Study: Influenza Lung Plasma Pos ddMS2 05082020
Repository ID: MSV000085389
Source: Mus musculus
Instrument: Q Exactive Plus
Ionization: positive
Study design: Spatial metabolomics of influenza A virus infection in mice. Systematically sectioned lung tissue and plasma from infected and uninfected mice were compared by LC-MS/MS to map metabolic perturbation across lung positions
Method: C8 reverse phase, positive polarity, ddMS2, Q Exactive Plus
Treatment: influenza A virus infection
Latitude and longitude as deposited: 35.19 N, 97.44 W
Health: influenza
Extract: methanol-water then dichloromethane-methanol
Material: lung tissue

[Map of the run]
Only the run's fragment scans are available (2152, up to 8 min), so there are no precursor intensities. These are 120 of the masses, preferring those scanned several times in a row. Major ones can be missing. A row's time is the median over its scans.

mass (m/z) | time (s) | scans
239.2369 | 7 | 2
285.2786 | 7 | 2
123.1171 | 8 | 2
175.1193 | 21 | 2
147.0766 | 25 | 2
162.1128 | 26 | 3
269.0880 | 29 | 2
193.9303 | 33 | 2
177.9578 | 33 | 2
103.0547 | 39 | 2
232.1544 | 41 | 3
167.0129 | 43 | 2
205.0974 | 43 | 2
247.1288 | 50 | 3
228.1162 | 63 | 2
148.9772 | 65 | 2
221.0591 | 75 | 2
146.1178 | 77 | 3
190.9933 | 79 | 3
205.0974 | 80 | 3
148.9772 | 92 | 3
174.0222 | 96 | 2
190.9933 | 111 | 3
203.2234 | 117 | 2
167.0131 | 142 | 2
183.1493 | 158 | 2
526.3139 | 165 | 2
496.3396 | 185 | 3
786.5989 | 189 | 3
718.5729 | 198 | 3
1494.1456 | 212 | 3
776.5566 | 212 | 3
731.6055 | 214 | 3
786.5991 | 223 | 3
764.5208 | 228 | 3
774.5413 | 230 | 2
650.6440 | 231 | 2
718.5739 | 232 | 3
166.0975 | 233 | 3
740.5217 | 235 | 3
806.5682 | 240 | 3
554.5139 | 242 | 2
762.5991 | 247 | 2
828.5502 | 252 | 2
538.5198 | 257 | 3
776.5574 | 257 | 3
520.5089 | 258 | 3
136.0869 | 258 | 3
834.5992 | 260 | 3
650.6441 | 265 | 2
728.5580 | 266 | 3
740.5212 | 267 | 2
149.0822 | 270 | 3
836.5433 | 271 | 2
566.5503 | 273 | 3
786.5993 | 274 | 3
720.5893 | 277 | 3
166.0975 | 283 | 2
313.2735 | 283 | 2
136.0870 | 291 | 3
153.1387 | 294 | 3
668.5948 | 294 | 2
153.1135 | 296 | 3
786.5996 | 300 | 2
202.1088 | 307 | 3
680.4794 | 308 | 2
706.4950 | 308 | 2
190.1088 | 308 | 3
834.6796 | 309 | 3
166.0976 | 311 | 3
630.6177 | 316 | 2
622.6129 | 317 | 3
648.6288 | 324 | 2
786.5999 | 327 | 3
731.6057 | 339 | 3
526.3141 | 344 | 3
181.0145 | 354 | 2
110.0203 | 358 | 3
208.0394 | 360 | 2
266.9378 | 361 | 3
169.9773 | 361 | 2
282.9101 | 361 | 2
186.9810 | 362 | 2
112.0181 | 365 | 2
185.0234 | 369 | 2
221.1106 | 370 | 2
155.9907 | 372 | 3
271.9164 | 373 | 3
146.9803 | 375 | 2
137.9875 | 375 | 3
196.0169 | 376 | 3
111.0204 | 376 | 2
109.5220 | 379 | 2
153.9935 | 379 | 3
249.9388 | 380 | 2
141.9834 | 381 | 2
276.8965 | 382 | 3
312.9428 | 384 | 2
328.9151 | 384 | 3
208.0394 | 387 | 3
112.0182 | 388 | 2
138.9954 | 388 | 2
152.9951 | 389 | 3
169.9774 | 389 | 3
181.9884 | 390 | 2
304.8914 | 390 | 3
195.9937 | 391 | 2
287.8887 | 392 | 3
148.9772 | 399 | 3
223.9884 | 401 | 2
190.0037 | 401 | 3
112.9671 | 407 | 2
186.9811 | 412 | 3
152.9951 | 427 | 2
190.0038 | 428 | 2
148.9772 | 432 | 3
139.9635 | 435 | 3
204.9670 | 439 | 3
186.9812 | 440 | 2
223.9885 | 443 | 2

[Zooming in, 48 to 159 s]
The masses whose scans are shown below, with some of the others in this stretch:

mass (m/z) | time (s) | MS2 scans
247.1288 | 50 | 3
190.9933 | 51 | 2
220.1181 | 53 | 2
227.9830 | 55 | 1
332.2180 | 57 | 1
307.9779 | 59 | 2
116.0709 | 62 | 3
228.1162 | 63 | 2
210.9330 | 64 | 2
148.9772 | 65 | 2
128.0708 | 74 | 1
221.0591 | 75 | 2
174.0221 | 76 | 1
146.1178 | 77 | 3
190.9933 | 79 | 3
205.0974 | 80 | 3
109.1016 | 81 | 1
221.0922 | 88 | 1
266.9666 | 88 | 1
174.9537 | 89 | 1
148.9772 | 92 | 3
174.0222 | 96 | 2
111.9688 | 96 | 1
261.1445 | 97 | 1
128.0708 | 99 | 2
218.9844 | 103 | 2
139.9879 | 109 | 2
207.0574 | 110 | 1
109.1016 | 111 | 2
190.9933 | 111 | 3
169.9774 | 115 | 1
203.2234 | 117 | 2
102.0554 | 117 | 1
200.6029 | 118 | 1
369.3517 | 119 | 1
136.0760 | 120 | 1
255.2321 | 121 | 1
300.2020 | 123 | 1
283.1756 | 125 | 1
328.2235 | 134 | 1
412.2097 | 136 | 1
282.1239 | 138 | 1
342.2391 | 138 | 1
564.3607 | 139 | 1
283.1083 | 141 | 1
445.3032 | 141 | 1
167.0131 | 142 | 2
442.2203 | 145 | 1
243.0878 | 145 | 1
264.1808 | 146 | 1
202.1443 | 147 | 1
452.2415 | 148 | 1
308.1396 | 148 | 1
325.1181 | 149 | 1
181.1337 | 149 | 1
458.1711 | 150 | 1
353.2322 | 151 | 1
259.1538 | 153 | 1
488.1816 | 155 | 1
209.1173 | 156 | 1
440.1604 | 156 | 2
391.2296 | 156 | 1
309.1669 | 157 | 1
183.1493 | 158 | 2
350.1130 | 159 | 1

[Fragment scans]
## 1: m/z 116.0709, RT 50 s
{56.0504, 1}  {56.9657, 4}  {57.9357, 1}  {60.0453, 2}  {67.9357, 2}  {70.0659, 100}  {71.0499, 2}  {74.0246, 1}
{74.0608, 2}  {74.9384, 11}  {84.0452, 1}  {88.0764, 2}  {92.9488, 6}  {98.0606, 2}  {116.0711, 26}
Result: Composition C5H10NO2+; not identified further. Estimated probability 1.00. Likely class: Carboxylic acids and derivatives. Possibly formed in the source.
Annotated peaks:
116.0711 C5H10NO2+ precursor
70.0659 C4H8N+

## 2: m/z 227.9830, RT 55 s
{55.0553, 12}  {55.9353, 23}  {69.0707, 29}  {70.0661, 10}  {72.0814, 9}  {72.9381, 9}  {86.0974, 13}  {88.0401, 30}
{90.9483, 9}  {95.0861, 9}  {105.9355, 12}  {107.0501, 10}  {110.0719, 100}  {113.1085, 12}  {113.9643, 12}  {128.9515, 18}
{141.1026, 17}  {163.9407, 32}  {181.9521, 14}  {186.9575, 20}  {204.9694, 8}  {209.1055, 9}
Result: Likely inorganic or metal-containing ion. This scan alone may not settle the call. Estimated probability 0.78.

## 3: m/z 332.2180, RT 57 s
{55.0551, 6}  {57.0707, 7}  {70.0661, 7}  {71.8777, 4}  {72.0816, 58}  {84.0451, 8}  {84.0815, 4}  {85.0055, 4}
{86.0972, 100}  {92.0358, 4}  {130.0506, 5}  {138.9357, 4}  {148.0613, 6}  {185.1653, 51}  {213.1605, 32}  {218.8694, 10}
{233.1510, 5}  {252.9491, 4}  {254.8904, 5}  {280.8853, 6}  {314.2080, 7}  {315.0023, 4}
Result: Ion C15H30N3O5+, likely [M+H]+ of C15H29N3O5; structure open. Estimated probability 0.95.
Candidates for C15H29N3O5 [M+H]+, with the chance of each:
Leu-Val-Thr, CC(C)CC(N)C(=O)NC(C(=O)NC(C(=O)O)C(C)O)C(C)C, p=0.08
Ile-Val-Thr, CCC(C)C(N)C(=O)NC(C(=O)NC(C(=O)O)C(C)O)C(C)C, p=0.03
not listed, p=0.89
Annotated peaks:
314.2080 C15H28N3O4+
233.1510 C10H21N2O4+
213.1605 C11H21N2O2+
185.1653 C10H21N2O+
148.0613 C5H10NO4+
130.0506 C5H8NO3+
86.0972 C5H12N+
84.0451 C4H6NO+
72.0816 C4H10N+
70.0661 C4H8N+
57.0707 C4H9+
55.0551 C4H7+

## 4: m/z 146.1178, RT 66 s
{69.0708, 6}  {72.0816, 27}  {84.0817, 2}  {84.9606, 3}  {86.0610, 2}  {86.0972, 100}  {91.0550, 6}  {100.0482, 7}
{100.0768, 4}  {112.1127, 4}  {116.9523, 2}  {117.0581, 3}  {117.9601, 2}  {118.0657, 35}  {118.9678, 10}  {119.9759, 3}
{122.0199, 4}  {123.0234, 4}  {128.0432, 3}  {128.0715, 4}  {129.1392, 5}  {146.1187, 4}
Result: Composition C7H16NO2+; not identified further. Estimated probability 1.00.
Annotated peaks:
146.1187 C7H16NO2+ precursor
86.0972 C5H12N+
72.0816 C4H10N+
69.0708 C5H9+

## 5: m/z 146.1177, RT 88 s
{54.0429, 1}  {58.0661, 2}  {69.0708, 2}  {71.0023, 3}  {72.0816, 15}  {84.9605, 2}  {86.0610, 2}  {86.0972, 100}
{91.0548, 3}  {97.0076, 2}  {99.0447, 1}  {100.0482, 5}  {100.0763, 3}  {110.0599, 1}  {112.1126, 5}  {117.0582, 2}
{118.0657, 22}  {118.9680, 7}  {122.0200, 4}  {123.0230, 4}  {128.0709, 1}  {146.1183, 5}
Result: Composition C7H16NO2+; not identified further. Estimated probability 1.00.
Annotated peaks:
146.1183 C7H16NO2+ precursor
86.0972 C5H12N+
72.0816 C4H10N+

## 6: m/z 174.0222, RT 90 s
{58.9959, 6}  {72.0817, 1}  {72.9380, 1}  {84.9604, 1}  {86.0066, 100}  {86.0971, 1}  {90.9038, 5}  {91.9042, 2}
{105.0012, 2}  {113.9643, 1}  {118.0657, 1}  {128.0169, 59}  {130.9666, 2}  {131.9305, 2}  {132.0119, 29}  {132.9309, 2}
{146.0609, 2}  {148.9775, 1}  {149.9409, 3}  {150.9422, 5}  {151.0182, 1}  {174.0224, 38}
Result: Ion C6H8NO3S+, likely [M+H]+ of C6H7NO3S; structure open. Estimated probability 0.78.
Candidates for C6H7NO3S [M+H]+, with the chance of each:
CC(=O)C1=NC(C(=O)O)CS1 (in silico), p=0.21
7-oxo-4-thia-1-azabicyclo[3.2.0]heptane-2-carboxylic acid, O=C(O)C1CSC2CC(=O)N21, p=0.07
not listed, p=0.72
Annotated peaks:
174.0224 C6H8NO3S+ precursor
132.0119 C4H6NO2S+
128.0169 C5H6NOS+
86.0066 C3H4NS+
58.9959 C2H3S+

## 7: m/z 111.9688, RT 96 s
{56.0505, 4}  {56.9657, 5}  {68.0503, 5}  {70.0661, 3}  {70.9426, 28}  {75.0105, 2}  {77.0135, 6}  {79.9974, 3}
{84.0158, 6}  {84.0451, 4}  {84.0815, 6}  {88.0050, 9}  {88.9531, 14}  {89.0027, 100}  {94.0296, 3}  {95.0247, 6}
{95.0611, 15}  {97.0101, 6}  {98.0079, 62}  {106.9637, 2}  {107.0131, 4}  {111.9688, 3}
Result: Unassigned.

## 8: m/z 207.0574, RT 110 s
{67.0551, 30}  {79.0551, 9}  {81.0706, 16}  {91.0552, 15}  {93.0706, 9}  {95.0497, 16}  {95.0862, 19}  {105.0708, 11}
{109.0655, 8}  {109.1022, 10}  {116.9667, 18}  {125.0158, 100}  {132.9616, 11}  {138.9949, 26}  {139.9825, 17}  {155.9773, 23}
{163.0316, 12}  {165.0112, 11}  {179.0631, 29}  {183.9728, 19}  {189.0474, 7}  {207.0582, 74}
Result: Composition C12H12ClO+; not identified further. Another ion of the same compound would help confirm this. Estimated probability 0.91.
Annotated peaks:
207.0582 C12H12ClO+ precursor
189.0474 C12H10Cl+
179.0631 C11H12Cl+
165.0112 C9H6ClO+
163.0316 C10H8Cl+
138.9949 C7H4ClO+
125.0158 C7H6Cl+
109.0655 C7H9O+
105.0708 C8H9+
95.0497 C6H7O+
93.0706 C7H9+
91.0552 C7H7+
81.0706 C6H9+
79.0551 C6H7+
67.0551 C5H7+

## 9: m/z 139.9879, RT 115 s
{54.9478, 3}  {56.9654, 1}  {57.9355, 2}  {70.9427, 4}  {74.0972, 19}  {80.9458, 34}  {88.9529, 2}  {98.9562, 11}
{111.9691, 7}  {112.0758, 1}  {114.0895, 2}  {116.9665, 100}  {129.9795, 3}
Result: Likely inorganic or metal-containing ion. Estimated probability 0.80.

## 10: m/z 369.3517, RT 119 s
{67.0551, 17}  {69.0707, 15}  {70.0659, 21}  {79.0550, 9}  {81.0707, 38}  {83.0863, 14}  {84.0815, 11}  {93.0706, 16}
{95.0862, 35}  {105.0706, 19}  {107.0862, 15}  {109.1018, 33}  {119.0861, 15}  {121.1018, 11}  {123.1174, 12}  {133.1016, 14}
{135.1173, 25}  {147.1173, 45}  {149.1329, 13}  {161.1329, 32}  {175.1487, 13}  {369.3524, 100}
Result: Fragments with one fitting formula: 161.1329 C12H17+, 149.1329 C11H17+, 147.1173 C11H15+, 135.1173 C10H15+, 133.1016 C10H13+, 123.1174 C9H15+, 121.1018 C9H13+, 119.0861 C9H11+, 109.1018 C8H13+, 107.0862 C8H11+, 105.0706 C8H9+, 95.0862 C7H11+, 93.0706 C7H9+, 84.0815 C5H10N+, 83.0863 C6H11+, 81.0707 C6H9+, 79.0550 C6H7+, 70.0659 C4H8N+, 69.0707 C5H9+, 67.0551 C5H7+. Commonly read as 84.0815 (lysine or pipecolate immonium), 70.0659 (proline immonium), though other structures fit.

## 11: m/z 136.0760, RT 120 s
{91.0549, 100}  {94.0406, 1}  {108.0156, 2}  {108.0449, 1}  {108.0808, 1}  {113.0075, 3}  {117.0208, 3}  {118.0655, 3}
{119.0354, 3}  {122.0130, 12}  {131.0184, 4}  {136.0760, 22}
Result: Composition C8H10NO+; not identified further. Estimated probability 1.00. Likely class: Benzene and substituted derivatives.
Annotated peaks:
136.0760 C8H10NO+ precursor
91.0549 C7H7+

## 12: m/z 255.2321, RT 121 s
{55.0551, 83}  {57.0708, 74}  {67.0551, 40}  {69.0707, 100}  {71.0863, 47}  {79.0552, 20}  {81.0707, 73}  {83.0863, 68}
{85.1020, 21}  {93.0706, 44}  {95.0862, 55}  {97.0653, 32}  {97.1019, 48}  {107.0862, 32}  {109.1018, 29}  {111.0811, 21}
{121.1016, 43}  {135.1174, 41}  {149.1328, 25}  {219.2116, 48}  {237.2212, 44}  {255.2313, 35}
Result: Neutral formula C16H32O3 ([M+H-H2O]+); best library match 16-hydroxypalmitic acid, SMILES C(CCCCCCCO)CCCCCCCC(=O)O. Chain isomers are possible.
Annotated peaks:
255.2313 C16H31O2+ precursor
219.2116 C16H27+
135.1174 C10H15+
121.1016 C9H13+
111.0811 C7H11O+
109.1018 C8H13+
107.0862 C8H11+
97.1019 C7H13+
97.0653 C6H9O+
95.0862 C7H11+
93.0706 C7H9+
85.1020 C6H13+
83.0863 C6H11+
81.0707 C6H9+
79.0552 C6H7+
71.0863 C5H11+
69.0707 C5H9+
67.0551 C5H7+
57.0708 C4H9+
55.0551 C4H7+

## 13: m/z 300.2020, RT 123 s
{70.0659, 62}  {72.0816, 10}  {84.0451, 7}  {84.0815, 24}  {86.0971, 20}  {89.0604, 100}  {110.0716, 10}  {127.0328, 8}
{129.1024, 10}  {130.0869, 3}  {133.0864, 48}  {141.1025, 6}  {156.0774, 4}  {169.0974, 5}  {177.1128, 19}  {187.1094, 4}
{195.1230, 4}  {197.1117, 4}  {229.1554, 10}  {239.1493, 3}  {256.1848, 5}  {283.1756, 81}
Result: Composition C12H30NO7+; not identified further. Estimated probability 1.00.
Annotated peaks:
283.1756 C12H27O7+
133.0864 C6H13O3+
89.0604 C4H9O2+

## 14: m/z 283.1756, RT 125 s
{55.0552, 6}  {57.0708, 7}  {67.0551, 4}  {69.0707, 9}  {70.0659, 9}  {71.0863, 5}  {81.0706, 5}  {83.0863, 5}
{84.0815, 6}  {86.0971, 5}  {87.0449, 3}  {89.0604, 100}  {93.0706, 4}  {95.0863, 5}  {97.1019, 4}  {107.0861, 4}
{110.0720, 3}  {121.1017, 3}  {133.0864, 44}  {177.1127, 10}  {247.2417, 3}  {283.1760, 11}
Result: Tentative: Hexaethylene glycol (C12H26O7, [M+H]+), C(COCCOCCO)OCCOCCOCCO, or a close isomer.
Annotated peaks:
283.1760 C12H27O7+ precursor
177.1127 C8H17O4+
133.0864 C6H13O3+
89.0604 C4H9O2+
87.0449 C4H7O2+

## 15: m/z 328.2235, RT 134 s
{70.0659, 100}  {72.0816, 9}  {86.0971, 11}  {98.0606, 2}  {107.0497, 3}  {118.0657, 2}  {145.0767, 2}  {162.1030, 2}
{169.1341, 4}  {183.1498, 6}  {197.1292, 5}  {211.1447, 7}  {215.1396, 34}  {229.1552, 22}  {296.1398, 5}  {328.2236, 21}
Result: [M+H]+ of C16H29N3O4; a weak lead is Diprotin B, CC(C)CC(NC(=O)C1CCCN1C(=O)C(N)C(C)C)C(=O)O or something close to it. Estimated probability 0.52.
Candidates for C16H29N3O4 [M+H]+, with the chance of each:
Diprotin B, CC(C)CC(NC(=O)C1CCCN1C(=O)C(N)C(C)C)C(=O)O, p=0.30
CCC(C)C(NC(=O)C1CCCN1C(=O)C(N)C(C)C)C(=O)O, p=0.11
not listed, p=0.59
Annotated peaks:
328.2236 C16H30N3O4+ precursor
229.1552 C11H21N2O3+
215.1396 C10H19N2O3+
211.1447 C11H19N2O2+
197.1292 C10H17N2O2+
183.1498 C10H19N2O+
169.1341 C9H17N2O+
86.0971 C5H12N+
72.0816 C4H10N+
70.0659 C4H8N+

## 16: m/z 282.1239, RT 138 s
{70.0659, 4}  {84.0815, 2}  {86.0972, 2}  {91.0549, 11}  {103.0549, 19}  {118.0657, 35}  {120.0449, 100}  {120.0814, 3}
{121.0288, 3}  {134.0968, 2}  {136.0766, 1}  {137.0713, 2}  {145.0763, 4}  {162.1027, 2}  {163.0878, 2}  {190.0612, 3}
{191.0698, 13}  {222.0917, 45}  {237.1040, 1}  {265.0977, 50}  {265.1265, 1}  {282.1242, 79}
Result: Best ion formula, uncertain: C16H16N3O2+. Estimated probability 0.59.
Annotated peaks:
282.1242 C16H16N3O2+ precursor
265.0977 C16H13N2O2+
222.0917 C15H12NO+
191.0698 C9H9N3O2+•
120.0449 C7H6NO+
118.0657 C8H8N+
103.0549 C8H7+
91.0549 C7H7+

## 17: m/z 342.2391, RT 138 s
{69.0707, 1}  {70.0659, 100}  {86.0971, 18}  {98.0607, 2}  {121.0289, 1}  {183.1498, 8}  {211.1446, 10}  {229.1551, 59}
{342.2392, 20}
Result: Level 2: diprotin A | C17H31N3O4 | [M+H]+ | CCC(C)C(N)C(=O)N1CCCC1C(=O)NC(C(=O)O)C(C)CC Isomers are not excluded.
Annotated peaks:
342.2392 C17H32N3O4+ precursor
229.1551 C11H21N2O3+
211.1446 C11H19N2O2+
183.1498 C10H19N2O+
98.0607 C5H8NO+
86.0971 C5H12N+
70.0659 C4H8N+
69.0707 C5H9+

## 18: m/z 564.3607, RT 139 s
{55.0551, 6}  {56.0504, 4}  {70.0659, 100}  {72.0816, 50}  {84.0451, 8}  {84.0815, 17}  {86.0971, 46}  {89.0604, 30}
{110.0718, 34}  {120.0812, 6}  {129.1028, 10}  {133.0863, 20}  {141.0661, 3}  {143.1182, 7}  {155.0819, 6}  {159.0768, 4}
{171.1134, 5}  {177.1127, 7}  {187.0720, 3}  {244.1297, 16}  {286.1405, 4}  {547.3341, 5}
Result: Composition C24H54NO13+; not identified further. This scan alone may not settle the call. Estimated probability 0.92.
Annotated peaks:
547.3341 C24H51O13+
177.1127 C8H17O4+
133.0863 C6H13O3+
89.0604 C4H9O2+
55.0551 C4H7+

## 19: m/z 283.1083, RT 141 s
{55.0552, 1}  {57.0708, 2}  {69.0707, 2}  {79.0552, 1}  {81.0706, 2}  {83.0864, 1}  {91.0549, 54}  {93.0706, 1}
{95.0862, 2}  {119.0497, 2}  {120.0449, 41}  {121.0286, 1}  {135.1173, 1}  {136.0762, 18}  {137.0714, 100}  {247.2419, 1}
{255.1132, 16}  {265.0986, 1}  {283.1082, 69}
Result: Best ion formula, uncertain: C16H15N2O3+. Estimated probability 0.73.
Annotated peaks:
283.1082 C16H15N2O3+ precursor
255.1132 C15H15N2O2+
137.0714 C7H9N2O+
136.0762 C8H10NO+
120.0449 C7H6NO+
91.0549 C7H7+

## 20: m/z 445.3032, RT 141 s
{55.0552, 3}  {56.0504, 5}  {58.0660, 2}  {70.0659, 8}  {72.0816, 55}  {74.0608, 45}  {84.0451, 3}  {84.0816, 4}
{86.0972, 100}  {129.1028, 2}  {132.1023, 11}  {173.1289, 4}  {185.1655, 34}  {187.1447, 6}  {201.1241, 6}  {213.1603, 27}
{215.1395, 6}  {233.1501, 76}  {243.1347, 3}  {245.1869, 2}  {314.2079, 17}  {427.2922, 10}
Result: Ion C21H41N4O6+, likely [M+H]+ of C21H40N4O6; structure open. Estimated probability 0.99.
Annotated peaks:
427.2922 C21H39N4O5+
314.2079 C15H28N3O4+
233.1501 C10H21N2O4+
215.1395 C10H19N2O3+
213.1603 C11H21N2O2+
201.1241 C9H17N2O3+
187.1447 C9H19N2O2+
185.1655 C10H21N2O+
173.1289 C8H17N2O2+
132.1023 C6H14NO2+
86.0972 C5H12N+
74.0608 C3H8NO+
72.0816 C4H10N+
70.0659 C4H8N+
56.0504 C3H6N+

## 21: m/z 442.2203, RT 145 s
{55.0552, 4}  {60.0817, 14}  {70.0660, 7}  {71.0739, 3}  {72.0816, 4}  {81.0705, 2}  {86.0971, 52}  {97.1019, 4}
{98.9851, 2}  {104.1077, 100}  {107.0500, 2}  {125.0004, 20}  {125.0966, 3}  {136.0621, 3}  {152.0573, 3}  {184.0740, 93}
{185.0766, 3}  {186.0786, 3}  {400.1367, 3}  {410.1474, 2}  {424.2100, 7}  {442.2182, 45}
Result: Ion C18H37NO9P+, likely [M+H]+ of C18H36NO9P; structure open. Estimated probability 0.89.
Annotated peaks:
442.2182 C18H37NO9P+ precursor
184.0740 C5H15NO4P+
125.0004 C2H6O4P+
104.1077 C5H14NO+
97.1019 C7H13+
86.0971 C5H12N+
72.0816 C4H10N+
70.0660 C4H8N+
60.0817 C3H10N+
55.0552 C4H7+

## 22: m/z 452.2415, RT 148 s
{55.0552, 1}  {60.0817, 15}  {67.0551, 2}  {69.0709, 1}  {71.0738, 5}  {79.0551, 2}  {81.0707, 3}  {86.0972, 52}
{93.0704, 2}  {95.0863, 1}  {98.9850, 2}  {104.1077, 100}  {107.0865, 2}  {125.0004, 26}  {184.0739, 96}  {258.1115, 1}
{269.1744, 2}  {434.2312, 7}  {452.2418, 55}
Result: Ion C20H39NO8P+, likely [M+H]+ of C20H38NO8P; structure open. Estimated probability 0.85.
Annotated peaks:
452.2418 C20H39NO8P+ precursor
434.2312 C20H37NO7P+
184.0739 C5H15NO4P+
125.0004 C2H6O4P+
104.1077 C5H14NO+
86.0972 C5H12N+
60.0817 C3H10N+

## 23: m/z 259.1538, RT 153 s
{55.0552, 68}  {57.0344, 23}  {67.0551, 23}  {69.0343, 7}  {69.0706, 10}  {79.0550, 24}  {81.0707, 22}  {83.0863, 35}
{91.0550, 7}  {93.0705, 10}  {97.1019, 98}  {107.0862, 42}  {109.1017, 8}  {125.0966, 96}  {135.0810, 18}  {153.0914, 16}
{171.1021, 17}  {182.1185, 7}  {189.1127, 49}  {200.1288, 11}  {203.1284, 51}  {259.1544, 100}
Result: Ion C13H23O5+, likely [M+H]+ of C13H22O5; structure open. Estimated probability 0.87.
Candidates for C13H22O5 [M+H]+, with the chance of each:
COC(=O)CCCCCCCC(=O)OCC1CO1 (in silico), p=0.05
9-[(3-methyloxiran-2-yl)methoxy]-9-oxononanoic acid, CC1OC1COC(=O)CCCCCCCC(=O)O, p=0.04
10-(oxiran-2-ylmethoxy)-10-oxodecanoic acid, O=C(O)CCCCCCCCC(=O)OCC1CO1, p=0.03
not listed, p=0.88
Annotated peaks:
259.1544 C13H23O5+ precursor
203.1284 C10H19O4+
189.1127 C9H17O4+
171.1021 C9H15O3+
153.0914 C9H13O2+
135.0810 C9H11O+
125.0966 C8H13O+
109.1017 C8H13+
107.0862 C8H11+
97.1019 C7H13+
93.0705 C7H9+
91.0550 C7H7+
83.0863 C6H11+
81.0707 C6H9+
79.0550 C6H7+
69.0706 C5H9+
69.0343 C4H5O+
67.0551 C5H7+
57.0344 C3H5O+
55.0552 C4H7+

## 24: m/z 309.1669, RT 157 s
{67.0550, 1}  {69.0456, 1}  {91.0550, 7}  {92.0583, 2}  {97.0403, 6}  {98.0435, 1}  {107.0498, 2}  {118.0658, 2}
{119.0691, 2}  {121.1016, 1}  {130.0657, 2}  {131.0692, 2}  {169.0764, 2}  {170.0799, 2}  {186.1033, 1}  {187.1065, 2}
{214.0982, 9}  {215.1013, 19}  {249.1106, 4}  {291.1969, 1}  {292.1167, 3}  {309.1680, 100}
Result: Best ion formula, uncertain: C15H26NaO5+. This spectrum alone may not be enough to confirm it.

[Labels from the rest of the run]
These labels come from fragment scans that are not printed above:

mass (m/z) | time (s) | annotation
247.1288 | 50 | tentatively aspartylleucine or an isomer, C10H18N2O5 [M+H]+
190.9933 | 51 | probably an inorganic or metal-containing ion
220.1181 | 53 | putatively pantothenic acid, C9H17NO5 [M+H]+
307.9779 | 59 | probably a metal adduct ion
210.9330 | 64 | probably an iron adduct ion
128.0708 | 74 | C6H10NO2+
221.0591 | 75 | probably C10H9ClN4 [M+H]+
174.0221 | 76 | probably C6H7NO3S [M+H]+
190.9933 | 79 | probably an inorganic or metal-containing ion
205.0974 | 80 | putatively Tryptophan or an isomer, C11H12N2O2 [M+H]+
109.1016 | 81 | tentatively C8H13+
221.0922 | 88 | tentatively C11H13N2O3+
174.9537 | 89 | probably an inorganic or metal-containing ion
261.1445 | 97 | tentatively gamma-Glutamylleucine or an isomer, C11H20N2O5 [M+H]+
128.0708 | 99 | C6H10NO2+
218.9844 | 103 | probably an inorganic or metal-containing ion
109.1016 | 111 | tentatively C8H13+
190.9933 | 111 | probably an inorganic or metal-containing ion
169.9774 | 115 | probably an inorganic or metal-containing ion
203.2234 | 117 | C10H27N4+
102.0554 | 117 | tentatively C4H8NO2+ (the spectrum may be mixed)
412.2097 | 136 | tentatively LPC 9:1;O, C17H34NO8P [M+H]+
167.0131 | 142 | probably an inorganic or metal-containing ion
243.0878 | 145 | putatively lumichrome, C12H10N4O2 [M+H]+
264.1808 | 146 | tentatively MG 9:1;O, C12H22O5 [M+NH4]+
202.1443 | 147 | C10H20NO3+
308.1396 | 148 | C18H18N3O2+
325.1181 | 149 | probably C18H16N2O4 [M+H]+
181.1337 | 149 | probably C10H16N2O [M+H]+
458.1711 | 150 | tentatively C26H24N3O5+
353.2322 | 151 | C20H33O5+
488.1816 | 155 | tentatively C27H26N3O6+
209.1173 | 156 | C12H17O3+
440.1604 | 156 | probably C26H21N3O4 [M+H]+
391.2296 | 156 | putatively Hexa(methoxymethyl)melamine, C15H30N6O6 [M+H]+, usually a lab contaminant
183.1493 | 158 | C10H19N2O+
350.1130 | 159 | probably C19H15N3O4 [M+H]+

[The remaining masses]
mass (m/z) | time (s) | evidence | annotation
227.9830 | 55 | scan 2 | probably an inorganic or metal-containing ion
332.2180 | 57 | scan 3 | probably C15H29N3O5 [M+H]+
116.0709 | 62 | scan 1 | C5H10NO2+
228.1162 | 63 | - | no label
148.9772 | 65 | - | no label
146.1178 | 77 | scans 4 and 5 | C7H16NO2+
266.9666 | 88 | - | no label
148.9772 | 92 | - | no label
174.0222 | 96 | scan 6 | probably C6H7NO3S [M+H]+
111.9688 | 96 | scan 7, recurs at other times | no label (perhaps background, or a peak's tail)
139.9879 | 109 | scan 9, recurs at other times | probably an inorganic or metal-containing ion (perhaps background, or a peak's tail)
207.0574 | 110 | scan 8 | probably C12H12ClO+
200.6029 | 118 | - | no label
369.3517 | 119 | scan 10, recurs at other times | no label (perhaps background, or a peak's tail)
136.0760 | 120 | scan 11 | C8H10NO+
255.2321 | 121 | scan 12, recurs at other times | putatively 16-hydroxypalmitic acid or an isomer, C16H32O3 [M+H-H2O]+ (perhaps background, or a peak's tail)
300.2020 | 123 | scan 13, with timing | probably [M+NH4]+ of the molecule that gives 283.1756 (tentatively Hexaethylene glycol or an isomer), usually a lab contaminant
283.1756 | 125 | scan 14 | tentatively Hexaethylene glycol or an isomer, C12H26O7 [M+H]+, usually a lab contaminant
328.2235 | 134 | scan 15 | tentatively Diprotin B or an isomer, C16H29N3O4 [M+H]+
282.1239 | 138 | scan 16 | tentatively C16H16N3O2+
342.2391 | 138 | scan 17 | putatively diprotin A or an isomer, C17H31N3O4 [M+H]+
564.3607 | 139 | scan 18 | probably C24H54NO13+
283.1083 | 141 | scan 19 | tentatively C16H15N2O3+
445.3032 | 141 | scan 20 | probably C21H40N4O6 [M+H]+
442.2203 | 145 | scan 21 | probably C18H36NO9P [M+H]+
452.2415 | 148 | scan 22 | probably C20H38NO8P [M+H]+
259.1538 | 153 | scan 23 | probably C13H22O5 [M+H]+
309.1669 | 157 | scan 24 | tentatively C15H26NaO5+

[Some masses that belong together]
- At 125 s, 2 masses probably come from one molecule, tentatively Hexaethylene glycol or an isomer (C12H26O7), usually a lab contaminant: 283.1756 [M+H]+ and 300.2020 [M+NH4]+.